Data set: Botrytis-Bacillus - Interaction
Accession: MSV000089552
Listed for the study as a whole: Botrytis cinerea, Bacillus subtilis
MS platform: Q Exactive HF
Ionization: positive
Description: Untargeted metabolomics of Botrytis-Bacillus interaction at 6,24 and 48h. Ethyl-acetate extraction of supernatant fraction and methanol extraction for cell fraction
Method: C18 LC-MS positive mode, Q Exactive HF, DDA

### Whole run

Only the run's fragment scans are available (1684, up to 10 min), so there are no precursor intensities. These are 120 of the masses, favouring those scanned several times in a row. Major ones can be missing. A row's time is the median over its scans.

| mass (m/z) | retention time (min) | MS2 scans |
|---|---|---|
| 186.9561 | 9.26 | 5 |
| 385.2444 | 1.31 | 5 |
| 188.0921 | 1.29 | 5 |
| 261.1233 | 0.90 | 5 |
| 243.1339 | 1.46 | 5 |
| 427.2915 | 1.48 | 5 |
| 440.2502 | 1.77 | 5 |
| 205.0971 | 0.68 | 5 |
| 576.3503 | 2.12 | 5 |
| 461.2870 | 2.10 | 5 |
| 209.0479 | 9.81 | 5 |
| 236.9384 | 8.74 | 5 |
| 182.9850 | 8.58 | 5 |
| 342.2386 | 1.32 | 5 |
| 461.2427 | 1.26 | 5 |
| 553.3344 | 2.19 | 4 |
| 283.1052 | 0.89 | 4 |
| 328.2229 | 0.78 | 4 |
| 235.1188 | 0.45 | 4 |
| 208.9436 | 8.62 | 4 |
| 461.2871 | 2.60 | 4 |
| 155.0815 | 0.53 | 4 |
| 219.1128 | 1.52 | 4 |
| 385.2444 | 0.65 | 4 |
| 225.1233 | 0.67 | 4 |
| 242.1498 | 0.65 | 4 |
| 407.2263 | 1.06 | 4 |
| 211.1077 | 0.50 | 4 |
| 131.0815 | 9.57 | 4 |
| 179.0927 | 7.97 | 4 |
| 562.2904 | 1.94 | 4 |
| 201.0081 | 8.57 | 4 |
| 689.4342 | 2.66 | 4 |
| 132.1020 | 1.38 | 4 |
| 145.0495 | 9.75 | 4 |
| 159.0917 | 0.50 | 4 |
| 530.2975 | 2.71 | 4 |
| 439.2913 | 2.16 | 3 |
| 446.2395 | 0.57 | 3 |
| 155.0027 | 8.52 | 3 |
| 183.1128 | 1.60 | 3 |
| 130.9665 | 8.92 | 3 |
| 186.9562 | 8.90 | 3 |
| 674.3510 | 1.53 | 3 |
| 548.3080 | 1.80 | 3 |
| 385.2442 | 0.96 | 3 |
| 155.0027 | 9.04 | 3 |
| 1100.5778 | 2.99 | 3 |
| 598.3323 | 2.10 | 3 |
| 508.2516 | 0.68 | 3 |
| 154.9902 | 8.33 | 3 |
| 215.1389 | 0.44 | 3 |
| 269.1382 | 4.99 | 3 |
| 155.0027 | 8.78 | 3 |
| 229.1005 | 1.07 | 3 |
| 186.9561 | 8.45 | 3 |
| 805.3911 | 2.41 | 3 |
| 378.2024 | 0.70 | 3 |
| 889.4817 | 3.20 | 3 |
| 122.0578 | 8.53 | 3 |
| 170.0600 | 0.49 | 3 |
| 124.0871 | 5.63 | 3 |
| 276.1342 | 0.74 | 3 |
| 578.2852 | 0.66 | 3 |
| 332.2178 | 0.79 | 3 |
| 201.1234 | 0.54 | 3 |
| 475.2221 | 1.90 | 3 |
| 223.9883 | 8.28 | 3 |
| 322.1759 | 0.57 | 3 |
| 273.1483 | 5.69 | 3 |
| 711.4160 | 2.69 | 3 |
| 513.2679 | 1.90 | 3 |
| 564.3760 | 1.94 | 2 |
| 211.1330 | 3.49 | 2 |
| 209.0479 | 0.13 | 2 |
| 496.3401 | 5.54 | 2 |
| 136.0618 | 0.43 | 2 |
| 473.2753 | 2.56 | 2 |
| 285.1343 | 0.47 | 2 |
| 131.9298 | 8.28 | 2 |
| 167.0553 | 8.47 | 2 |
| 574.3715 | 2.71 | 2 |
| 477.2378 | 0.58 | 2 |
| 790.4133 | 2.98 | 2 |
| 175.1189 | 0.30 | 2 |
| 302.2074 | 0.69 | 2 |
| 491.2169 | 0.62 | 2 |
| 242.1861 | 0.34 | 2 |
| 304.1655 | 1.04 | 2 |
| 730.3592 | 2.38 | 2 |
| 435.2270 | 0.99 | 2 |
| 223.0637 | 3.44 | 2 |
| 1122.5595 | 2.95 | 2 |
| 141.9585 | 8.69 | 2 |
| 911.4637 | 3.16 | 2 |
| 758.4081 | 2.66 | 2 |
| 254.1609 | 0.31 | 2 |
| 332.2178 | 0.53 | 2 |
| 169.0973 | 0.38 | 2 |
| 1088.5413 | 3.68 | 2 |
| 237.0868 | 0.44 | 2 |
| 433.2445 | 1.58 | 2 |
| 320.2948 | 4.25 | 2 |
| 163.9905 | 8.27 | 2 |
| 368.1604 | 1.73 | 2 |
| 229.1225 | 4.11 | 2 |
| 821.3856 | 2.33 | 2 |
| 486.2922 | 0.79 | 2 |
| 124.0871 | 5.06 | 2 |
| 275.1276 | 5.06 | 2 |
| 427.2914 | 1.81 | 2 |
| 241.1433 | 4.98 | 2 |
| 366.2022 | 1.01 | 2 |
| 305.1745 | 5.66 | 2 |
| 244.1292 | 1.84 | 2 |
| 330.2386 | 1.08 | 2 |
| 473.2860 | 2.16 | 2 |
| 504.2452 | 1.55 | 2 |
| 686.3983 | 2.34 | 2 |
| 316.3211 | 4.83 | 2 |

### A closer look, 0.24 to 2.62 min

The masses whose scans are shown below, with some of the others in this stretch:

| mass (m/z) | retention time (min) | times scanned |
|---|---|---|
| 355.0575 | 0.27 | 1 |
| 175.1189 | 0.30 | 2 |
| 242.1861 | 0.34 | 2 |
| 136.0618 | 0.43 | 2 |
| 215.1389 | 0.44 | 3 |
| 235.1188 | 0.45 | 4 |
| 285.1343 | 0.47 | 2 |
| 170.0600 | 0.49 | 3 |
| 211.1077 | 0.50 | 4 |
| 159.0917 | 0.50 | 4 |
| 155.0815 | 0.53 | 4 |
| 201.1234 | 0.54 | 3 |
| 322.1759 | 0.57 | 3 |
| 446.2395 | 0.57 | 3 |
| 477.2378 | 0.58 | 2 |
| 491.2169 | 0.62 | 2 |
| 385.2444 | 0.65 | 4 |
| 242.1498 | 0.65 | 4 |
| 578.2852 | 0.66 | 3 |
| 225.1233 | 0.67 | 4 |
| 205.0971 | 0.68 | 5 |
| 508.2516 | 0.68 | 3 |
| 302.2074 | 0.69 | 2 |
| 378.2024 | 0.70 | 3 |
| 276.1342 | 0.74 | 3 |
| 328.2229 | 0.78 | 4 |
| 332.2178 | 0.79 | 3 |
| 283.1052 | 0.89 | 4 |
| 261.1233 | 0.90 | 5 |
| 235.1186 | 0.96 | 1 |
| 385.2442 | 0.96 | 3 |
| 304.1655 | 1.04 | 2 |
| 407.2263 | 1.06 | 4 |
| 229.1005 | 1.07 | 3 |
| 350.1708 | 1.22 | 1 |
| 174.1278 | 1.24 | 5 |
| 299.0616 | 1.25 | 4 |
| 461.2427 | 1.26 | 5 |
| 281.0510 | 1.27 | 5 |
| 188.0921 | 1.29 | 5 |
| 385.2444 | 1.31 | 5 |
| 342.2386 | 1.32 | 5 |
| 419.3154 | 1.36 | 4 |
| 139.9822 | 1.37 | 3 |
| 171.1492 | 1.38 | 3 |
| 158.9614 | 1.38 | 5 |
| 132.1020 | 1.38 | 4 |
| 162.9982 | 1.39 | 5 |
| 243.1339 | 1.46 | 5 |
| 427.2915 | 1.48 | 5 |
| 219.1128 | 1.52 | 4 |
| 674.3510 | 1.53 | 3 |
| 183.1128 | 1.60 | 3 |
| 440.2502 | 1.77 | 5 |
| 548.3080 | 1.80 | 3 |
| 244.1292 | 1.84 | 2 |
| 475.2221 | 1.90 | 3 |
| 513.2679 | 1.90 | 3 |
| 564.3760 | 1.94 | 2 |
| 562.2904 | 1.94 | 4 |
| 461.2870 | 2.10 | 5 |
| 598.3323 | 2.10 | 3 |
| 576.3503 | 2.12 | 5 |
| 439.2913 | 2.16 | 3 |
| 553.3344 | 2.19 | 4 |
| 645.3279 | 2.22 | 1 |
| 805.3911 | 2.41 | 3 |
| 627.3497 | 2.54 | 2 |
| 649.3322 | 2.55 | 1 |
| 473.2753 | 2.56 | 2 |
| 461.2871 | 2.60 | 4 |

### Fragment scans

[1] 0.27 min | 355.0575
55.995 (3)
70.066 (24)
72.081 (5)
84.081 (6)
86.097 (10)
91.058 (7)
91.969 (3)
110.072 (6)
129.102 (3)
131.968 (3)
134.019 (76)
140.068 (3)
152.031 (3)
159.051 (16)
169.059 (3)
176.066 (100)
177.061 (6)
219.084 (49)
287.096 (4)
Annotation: Small ions: 86.097 C5H12N+, 84.081 C5H10N+, 72.081 C4H10N+. Ranked ion formulas (unconfirmed): C12H16N2NaO7S+, score 0.09.

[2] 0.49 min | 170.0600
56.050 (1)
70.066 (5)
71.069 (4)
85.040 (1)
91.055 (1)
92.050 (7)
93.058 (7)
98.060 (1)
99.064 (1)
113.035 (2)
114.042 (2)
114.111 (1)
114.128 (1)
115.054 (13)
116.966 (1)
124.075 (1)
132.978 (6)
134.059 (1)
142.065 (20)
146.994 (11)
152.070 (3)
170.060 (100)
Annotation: Composition C11H8NO+; not identified further.

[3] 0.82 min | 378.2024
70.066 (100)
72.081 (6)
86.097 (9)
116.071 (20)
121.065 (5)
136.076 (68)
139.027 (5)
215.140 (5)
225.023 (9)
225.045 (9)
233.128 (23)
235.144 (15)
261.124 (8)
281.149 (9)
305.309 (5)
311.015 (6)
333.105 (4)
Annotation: Tentatively Pro-Tyr-Val, CC(C)C(NC(=O)C(Cc1ccc(O)cc1)NC(=O)C1CCCN1)C(=O)O or a related isomer (C19H27N3O5, [M+H]+). (p = 0.52).
Ranked candidates for C19H27N3O5 [M+H]+: Pro-Tyr-Val, CC(C)C(NC(=O)C(Cc1ccc(O)cc1)NC(=O)C1CCCN1)C(=O)O 0.20; Val-Tyr-Pro, CC(C)C(N)C(=O)NC(Cc1ccc(O)cc1)C(=O)N1CCCC1C(=O)O 0.07; Tyr-Val-Pro, CC(C)C(NC(=O)C(N)Cc1ccc(O)cc1)C(=O)N1CCCC1C(=O)O 0.06; not listed 0.67
Peak assignments: m/z 261.124 C14H17N2O3+; m/z 235.144 C13H19N2O2+; m/z 233.128 C13H17N2O2+; m/z 215.140 C10H19N2O3+; m/z 136.076 C8H10NO+; m/z 121.065 C8H9O+; m/z 116.071 C5H10NO2+; m/z 86.097 C5H12N+; m/z 72.081 C4H10N+; m/z 70.066 C4H8N+

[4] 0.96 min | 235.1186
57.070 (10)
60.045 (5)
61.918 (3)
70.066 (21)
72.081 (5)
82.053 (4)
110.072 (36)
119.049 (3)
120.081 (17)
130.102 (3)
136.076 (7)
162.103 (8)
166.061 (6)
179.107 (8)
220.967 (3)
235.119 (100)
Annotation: [M+H]+ of C11H14N4O2, probably Cyclo(his-pro), O=C1C(Cc2cnc[nH]2)N=C(O)C2CCCN12. (p = 0.77). Likely class: Carboxylic acids and derivatives.
Ranked candidates for C11H14N4O2 [M+H]+: Cyclo(his-pro), O=C1C(Cc2cnc[nH]2)N=C(O)C2CCCN12 0.77; C=CCC1NC(=O)C(Cc2cnc[nH]2)NC1=O (in silico) 0.04; not listed 0.19
Peak assignments: m/z 235.119 C11H15N4O2+ (precursor); m/z 166.061 C7H8N3O2+ loss of C4H7N; m/z 162.103 C9H12N3+ loss of C2H3NO2; m/z 136.076 C8H10NO+ loss of C3H5N3O; m/z 120.081 C8H10N+; m/z 119.049 C8H7O+; m/z 110.072 C5H8N3+ histidine immonium; m/z 72.081 C4H10N+; m/z 70.066 C4H8N+ pyrrolinium (proline/pyrrolidine immonium); m/z 60.045 C2H6NO+; m/z 57.070 C4H9+

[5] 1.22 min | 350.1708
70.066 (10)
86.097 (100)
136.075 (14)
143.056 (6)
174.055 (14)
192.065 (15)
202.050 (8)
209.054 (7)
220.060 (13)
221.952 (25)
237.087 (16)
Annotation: Small ions: 86.097 C5H12N+. Often a marker: 86.097 (leucine or isoleucine immonium); isomers are possible. Ranked ion formulas (unconfirmed): C17H24N3O5+, score 0.10.

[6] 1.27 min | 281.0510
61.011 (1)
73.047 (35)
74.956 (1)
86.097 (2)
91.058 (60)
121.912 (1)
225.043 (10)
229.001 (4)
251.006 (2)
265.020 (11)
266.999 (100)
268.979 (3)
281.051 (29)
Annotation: Likely siloxane background ion. (p = 0.95)

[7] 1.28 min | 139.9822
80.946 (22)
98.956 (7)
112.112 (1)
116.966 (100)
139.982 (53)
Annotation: Likely inorganic or metal-containing ion. (p = 0.65)

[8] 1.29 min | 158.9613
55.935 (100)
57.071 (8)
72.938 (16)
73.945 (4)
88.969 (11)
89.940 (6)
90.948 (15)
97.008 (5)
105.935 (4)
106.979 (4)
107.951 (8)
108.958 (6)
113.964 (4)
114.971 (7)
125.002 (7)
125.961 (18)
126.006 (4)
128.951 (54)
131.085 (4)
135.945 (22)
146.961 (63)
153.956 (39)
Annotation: Likely salt cluster ion. (p = 0.80)

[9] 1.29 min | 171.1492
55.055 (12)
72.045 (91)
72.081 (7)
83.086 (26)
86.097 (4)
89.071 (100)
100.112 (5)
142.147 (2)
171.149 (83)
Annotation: C9H19N2O+; most likely C9H18N2O as [M+H]+. No structure assigned. (p = 0.90).
Ranked candidates for C9H18N2O [M+H]+: 3-Cyclohexyl-1,1-dimethylurea, CN(C)C(=O)NC1CCCCC1 0.28; not listed 0.72
Peak assignments: m/z 171.149 C9H19N2O+ (precursor); m/z 100.112 C6H14N+ loss of C3H5NO; m/z 89.071 C3H9N2O+ loss of C6H10; m/z 83.086 C6H11+ loss of C3H8N2O; m/z 72.081 C4H10N+ loss of C5H9NO; m/z 72.045 C3H6NO+ loss of C6H13N; m/z 55.055 C4H7+

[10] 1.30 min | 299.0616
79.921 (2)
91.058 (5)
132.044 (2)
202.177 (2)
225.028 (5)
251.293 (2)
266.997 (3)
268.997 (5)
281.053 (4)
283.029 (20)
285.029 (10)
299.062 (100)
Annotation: Likely metal adduct ion. (p = 0.52)

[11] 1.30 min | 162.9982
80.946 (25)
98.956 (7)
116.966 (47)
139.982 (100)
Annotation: Likely inorganic or metal-containing ion. (p = 0.80)

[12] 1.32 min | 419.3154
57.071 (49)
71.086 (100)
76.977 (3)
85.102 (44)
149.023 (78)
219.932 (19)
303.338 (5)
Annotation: C26H43O4+; most likely C26H42O4 as [M+H]+. No structure assigned. (p = 0.97). Likely class: Benzene and substituted derivatives.
Peak assignments: m/z 149.023 C8H5O3+; m/z 85.102 C6H13+; m/z 71.086 C5H11+; m/z 57.071 C4H9+

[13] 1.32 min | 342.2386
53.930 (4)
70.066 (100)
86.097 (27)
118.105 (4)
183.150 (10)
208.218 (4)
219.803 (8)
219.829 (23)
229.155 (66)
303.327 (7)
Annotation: Tentatively diprotin A, CCC(C)C(N)C(=O)N1CCCC1C(=O)NC(C(=O)O)C(C)CC or a related isomer (C17H31N3O4, [M+H]+). (p = 0.59). Likely class: Carboxylic acids and derivatives.
Peak assignments: m/z 229.155 C11H21N2O3+; m/z 183.150 C10H19N2O+; m/z 86.097 C5H12N+; m/z 70.066 C4H8N+

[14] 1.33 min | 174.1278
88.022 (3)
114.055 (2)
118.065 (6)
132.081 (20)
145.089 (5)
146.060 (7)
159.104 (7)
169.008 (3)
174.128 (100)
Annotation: [M+H]+ of C12H15N, probably 2,2,4-Trimethyl-1,2-dihydroquinoline, CC1=CC(C)(C)Nc2ccccc21. (p = 0.74).
Ranked candidates for C12H15N [M+H]+: 2,2,4-Trimethyl-1,2-dihydroquinoline, CC1=CC(C)(C)Nc2ccccc21 0.74; not listed 0.26
Peak assignments: m/z 174.128 C12H16N+ (precursor); m/z 159.104 C11H13N+•; m/z 145.089 C10H11N+•; m/z 132.081 C9H10N+ loss of C3H6; m/z 118.065 C8H8N+ loss of C4H8

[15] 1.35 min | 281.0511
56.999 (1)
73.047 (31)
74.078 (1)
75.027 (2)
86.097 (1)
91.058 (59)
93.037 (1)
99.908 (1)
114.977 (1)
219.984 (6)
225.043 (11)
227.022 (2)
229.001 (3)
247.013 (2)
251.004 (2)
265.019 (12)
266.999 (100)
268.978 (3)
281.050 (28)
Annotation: Likely siloxane background ion. (p = 0.95)

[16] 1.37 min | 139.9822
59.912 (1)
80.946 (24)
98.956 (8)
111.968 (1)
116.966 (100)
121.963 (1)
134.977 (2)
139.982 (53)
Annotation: Likely inorganic or metal-containing ion. (p = 0.80)

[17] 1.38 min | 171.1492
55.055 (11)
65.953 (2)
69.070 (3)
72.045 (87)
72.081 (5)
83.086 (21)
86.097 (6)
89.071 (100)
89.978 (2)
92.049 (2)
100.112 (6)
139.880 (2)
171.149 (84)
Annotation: C9H19N2O+; most likely C9H18N2O as [M+H]+. No structure assigned. (p = 0.89).
Ranked candidates for C9H18N2O [M+H]+: 3-Cyclohexyl-1,1-dimethylurea, CN(C)C(=O)NC1CCCCC1 0.28; not listed 0.72
Peak assignments: m/z 171.149 C9H19N2O+ (precursor); m/z 100.112 C6H14N+ loss of C3H5NO; m/z 89.071 C3H9N2O+ loss of C6H10; m/z 86.097 C5H12N+ loss of C4H7NO; m/z 83.086 C6H11+ loss of C3H8N2O; m/z 72.081 C4H10N+ loss of C5H9NO; m/z 72.045 C3H6NO+ loss of C6H13N; m/z 55.055 C4H7+

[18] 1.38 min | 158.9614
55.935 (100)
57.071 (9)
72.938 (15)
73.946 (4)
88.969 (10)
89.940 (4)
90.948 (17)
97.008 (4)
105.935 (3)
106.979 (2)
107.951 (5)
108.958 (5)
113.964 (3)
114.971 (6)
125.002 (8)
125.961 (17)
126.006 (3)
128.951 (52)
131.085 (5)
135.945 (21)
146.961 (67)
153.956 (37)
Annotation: Likely salt cluster ion. (p = 0.80)

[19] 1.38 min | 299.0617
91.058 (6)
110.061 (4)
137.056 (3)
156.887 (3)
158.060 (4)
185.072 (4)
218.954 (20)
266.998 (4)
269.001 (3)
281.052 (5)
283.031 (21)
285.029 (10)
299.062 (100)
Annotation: Best ion formula, uncertain: C12H16N2O3PS+. A better scan would help confirm this.

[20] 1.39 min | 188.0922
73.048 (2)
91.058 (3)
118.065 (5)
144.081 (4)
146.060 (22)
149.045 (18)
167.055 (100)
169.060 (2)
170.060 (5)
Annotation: Likely siloxane background ion. (p = 0.95)

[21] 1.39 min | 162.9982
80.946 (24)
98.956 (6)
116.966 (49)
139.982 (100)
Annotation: Likely inorganic or metal-containing ion. (p = 0.80)

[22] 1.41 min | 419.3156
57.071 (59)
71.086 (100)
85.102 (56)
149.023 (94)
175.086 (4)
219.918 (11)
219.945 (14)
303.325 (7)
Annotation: C26H43O4+; most likely C26H42O4 as [M+H]+. No structure assigned. (p = 0.97).
Peak assignments: m/z 149.023 C8H5O3+; m/z 85.102 C6H13+; m/z 71.086 C5H11+; m/z 57.071 C4H9+

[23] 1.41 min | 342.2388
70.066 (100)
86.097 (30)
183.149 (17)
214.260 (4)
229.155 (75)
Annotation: Tentatively diprotin A, CCC(C)C(N)C(=O)N1CCCC1C(=O)NC(C(=O)O)C(C)CC or a related isomer (C17H31N3O4, [M+H]+). (p = 0.61).
Peak assignments: m/z 229.155 C11H21N2O3+; m/z 183.149 C10H19N2O+; m/z 86.097 C5H12N+; m/z 70.066 C4H8N+

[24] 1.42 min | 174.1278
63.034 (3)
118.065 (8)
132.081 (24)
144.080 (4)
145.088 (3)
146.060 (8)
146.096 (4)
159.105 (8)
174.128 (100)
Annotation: Tentatively 2,2,4-Trimethyl-1,2-dihydroquinoline, CC1=CC(C)(C)Nc2ccccc21 (C12H15N, [M+H]+). (p = 0.64).
Ranked candidates for C12H15N [M+H]+: 2,2,4-Trimethyl-1,2-dihydroquinoline, CC1=CC(C)(C)Nc2ccccc21 0.64; not listed 0.36
Peak assignments: m/z 174.128 C12H16N+ (precursor); m/z 159.105 C11H13N+•; m/z 146.096 C10H12N+ loss of C2H4; m/z 145.088 C10H11N+•; m/z 144.080 C10H10N+ loss of C2H6; m/z 132.081 C9H10N+ loss of C3H6; m/z 118.065 C8H8N+ loss of C4H8

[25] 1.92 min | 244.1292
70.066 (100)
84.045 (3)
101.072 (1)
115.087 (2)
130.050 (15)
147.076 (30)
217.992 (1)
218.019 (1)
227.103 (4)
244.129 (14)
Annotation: [M+H]+ of C10H17N3O4; probably Pro-Gln, NC(=O)CCC(NC(=O)C1CCCN1)C(=O)O or a near isomer. (p = 0.84). Likely class: Carboxylic acids and derivatives.
Peak assignments: m/z 244.129 C10H18N3O4+ (precursor); m/z 147.076 C5H11N2O3+ loss of C5H7NO; m/z 130.050 C5H8NO3+; m/z 70.066 C4H8N+

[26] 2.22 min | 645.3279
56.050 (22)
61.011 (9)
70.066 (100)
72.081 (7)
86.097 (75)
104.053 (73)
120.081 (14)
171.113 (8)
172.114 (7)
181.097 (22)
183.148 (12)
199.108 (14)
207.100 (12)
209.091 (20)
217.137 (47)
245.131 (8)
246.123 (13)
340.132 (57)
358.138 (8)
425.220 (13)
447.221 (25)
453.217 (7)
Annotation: Best ion formula, uncertain: C28H49N6O9S+. (p = 0.59).
Ranked candidates for C28H48N6O9S [M+H]+: CCC(C)C(NC(=O)C(CCSC)NC(=O)C1CCCN1C(=O)C(N)CCC(=O)O)C(=O)NCC(=O)NC(C(=O)O)C(C)C 0.19; not listed 0.81
Peak assignments: m/z 246.123 C11H14N6O+•; m/z 217.137 C10H21N2OS+; m/z 209.091 C8H11N5O2+•; m/z 207.100 C8H11N6O+; m/z 199.108 C9H15N2O3+; m/z 181.097 C9H13N2O2+; m/z 171.113 C8H15N2O2+; m/z 120.081 C8H10N+; m/z 104.053 C4H10NS+; m/z 86.097 C5H12N+; m/z 72.081 C4H10N+; m/z 70.066 C4H8N+; m/z 61.011 C2H5S+; m/z 56.050 C3H6N+

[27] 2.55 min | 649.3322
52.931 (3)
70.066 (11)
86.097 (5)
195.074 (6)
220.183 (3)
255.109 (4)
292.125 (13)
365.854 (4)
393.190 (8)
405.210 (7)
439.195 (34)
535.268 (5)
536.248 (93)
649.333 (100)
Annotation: Tentatively Isoleucine, L-prolyl-phenylalanyl-prolylglycyl-prolyl-, CCC(C)C(NC(=O)C1CCCN1C(=O)CNC(=O)C1CCCN1C(=O)C(Cc1ccccc1)NC(=O)C1CCCN1)C(=O)O or a related isomer (C32H46N6O7, [M+Na]+). (p = 0.69). Likely class: Polypeptides.
Peak assignments: m/z 649.333 C32H46N6NaO7+ (precursor); m/z 536.248 C26H35N5NaO6+; m/z 292.125 C9H18N5O6+; m/z 255.109 C10H15N4O4+; m/z 195.074 C7H12N2NaO3+; m/z 86.097 C5H12N+; m/z 70.066 C4H8N+

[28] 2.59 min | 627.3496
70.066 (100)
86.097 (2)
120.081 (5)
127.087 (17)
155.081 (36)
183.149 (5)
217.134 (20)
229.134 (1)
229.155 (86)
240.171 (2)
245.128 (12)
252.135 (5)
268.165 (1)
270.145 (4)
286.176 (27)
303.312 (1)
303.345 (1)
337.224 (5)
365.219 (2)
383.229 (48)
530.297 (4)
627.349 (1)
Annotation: Appears at about the same time as scan 27, and the two masses fit one molecule, C32H46N6O7, as [M+Na]+ there and [M+H]+ here. Tentatively Isoleucine, L-prolyl-phenylalanyl-prolylglycyl-prolyl-, CCC(C)C(NC(=O)C1CCCN1C(=O)CNC(=O)C1CCCN1C(=O)C(Cc1ccccc1)NC(=O)C1CCCN1)C(=O)O or a related isomer (C32H46N6O7, [M+H]+). (p = 0.55).
Peak assignments: m/z 627.349 C32H47N6O7+ (precursor); m/z 383.229 C18H31N4O5+; m/z 337.224 C17H29N4O3+; m/z 286.176 C13H24N3O4+; m/z 270.145 C12H20N3O4+; m/z 252.135 C12H18N3O3+; m/z 245.128 C14H17N2O2+; m/z 229.155 C11H21N2O3+; m/z 217.134 C13H17N2O+; m/z 183.149 C10H19N2O+; m/z 155.081 C7H11N2O2+; m/z 127.087 C6H11N2O+; m/z 120.081 C8H10N+; m/z 70.066 C4H8N+

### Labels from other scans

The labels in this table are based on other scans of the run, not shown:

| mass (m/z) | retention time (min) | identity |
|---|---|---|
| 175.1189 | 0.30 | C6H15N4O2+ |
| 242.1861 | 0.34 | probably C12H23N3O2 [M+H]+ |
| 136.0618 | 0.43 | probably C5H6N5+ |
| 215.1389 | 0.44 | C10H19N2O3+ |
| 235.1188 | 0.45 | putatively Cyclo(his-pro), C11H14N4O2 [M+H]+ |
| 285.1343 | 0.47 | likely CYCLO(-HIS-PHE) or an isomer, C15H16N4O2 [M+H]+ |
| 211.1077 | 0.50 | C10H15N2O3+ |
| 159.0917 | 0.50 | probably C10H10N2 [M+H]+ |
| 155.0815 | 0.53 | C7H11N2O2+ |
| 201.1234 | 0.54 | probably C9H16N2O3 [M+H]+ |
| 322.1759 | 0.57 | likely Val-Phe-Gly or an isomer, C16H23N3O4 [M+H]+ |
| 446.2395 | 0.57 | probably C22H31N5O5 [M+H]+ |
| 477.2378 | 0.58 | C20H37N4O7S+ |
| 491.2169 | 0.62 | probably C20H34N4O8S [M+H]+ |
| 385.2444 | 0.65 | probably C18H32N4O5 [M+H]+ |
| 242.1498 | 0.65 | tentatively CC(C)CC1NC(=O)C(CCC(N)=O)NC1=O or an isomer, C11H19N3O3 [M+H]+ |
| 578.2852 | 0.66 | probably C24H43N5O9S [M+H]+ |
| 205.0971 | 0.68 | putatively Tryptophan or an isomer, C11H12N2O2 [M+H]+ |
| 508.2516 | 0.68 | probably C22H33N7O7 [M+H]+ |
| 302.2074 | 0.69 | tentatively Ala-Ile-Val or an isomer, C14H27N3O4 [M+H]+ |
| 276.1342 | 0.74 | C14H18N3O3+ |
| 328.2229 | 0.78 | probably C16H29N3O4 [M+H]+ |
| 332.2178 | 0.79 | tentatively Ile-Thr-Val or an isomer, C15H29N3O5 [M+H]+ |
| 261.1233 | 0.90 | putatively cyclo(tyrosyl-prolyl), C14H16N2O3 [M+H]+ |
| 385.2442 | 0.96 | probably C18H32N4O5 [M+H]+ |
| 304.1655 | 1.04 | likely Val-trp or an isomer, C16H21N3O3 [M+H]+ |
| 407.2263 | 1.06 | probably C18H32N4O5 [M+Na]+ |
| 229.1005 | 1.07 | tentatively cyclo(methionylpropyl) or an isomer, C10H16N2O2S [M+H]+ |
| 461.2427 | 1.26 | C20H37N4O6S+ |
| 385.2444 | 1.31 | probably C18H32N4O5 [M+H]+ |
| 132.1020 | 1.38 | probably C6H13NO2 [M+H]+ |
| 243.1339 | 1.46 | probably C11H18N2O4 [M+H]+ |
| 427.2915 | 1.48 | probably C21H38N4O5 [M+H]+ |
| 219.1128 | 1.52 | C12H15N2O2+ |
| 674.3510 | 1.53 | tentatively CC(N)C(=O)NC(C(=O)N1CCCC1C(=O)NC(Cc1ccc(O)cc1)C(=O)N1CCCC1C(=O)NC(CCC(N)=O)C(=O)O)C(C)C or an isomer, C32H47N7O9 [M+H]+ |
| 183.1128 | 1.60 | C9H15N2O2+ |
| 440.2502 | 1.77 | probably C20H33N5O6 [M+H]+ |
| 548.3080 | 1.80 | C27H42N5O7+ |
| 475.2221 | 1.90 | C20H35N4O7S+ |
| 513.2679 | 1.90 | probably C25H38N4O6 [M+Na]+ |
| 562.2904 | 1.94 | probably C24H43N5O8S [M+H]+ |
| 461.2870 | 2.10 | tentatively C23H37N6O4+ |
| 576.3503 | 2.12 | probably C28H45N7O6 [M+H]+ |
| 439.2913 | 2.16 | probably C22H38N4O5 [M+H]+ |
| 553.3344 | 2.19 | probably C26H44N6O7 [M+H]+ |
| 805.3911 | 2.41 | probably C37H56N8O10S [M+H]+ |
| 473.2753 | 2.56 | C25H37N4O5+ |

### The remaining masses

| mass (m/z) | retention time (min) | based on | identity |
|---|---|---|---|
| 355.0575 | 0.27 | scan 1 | unknown |
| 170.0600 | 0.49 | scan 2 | probably C11H8NO+ |
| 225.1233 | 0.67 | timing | probably [M+H-NH3]+ of the molecule that gives 242.1498 (tentatively CC(C)CC1NC(=O)C(CCC(N)=O)NC1=O or an isomer) |
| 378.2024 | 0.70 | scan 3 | tentatively Pro-Tyr-Val or an isomer, C19H27N3O5 [M+H]+ |
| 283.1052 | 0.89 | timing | probably [M+Na]+ of the molecule that gives 261.1233 (putatively cyclo(tyrosyl-prolyl)) |
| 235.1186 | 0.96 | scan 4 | likely Cyclo(his-pro), C11H14N4O2 [M+H]+ |
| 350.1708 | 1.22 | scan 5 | unknown |
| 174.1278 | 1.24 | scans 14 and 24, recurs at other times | likely 2,2,4-Trimethyl-1,2-dihydroquinoline, C12H15N [M+H]+, usually a lab contaminant (perhaps background, or a peak's tail) |
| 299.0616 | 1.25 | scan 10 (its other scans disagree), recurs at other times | probably a metal adduct ion (perhaps background, or a peak's tail) |
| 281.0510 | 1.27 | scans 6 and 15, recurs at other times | probably a siloxane background ion (perhaps background, or a peak's tail) |
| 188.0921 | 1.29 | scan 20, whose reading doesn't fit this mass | unknown |
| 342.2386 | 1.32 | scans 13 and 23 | tentatively diprotin A or an isomer, C17H31N3O4 [M+H]+ |
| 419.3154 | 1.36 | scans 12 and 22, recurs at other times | probably C26H42O4 [M+H]+ (perhaps background, or a peak's tail) |
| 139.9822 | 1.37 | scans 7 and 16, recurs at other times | probably an inorganic or metal-containing ion (perhaps background, or a peak's tail) |
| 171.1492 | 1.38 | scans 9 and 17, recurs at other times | probably C9H18N2O [M+H]+ (perhaps background, or a peak's tail) |
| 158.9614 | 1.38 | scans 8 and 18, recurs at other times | probably a salt cluster ion (perhaps background, or a peak's tail) |
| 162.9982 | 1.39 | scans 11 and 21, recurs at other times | probably an inorganic or metal-containing ion (perhaps background, or a peak's tail) |
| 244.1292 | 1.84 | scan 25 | likely Pro-Gln or an isomer, C10H17N3O4 [M+H]+ |
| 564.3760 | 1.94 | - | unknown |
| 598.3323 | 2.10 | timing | probably [M+Na]+ of the molecule that gives 576.3503 (C28H45N7O6) |
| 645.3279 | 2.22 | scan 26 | tentatively C28H49N6O9S+ |
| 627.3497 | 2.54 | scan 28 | tentatively Isoleucine, L-prolyl-phenylalanyl-prolylglycyl-prolyl- or an isomer, C32H46N6O7 [M+H]+ |
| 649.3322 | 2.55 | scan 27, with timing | probably [M+Na]+ of the molecule that gives 627.3497 (C32H46N6O7) |
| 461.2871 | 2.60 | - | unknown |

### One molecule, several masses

- At 0.65 min, 2 masses probably come from one molecule, tentatively CC(C)CC1NC(=O)C(CCC(N)=O)NC1=O or an isomer (C11H19N3O3): 242.1498 [M+H]+ and 225.1233 [M+H-NH3]+.
- At 0.90 min, 2 masses probably come from one molecule, putatively cyclo(tyrosyl-prolyl) (C14H16N2O3): 261.1233 [M+H]+ and 283.1052 [M+Na]+.
- At 2.12 min, 2 masses probably come from one molecule, C28H45N7O6: 576.3503 [M+H]+ and 598.3323 [M+Na]+.
- At 2.54 min, 2 masses probably come from one molecule, tentatively Isoleucine, L-prolyl-phenylalanyl-prolylglycyl-prolyl- or an isomer (C32H46N6O7): 627.3497 [M+H]+ and 649.3322 [M+Na]+.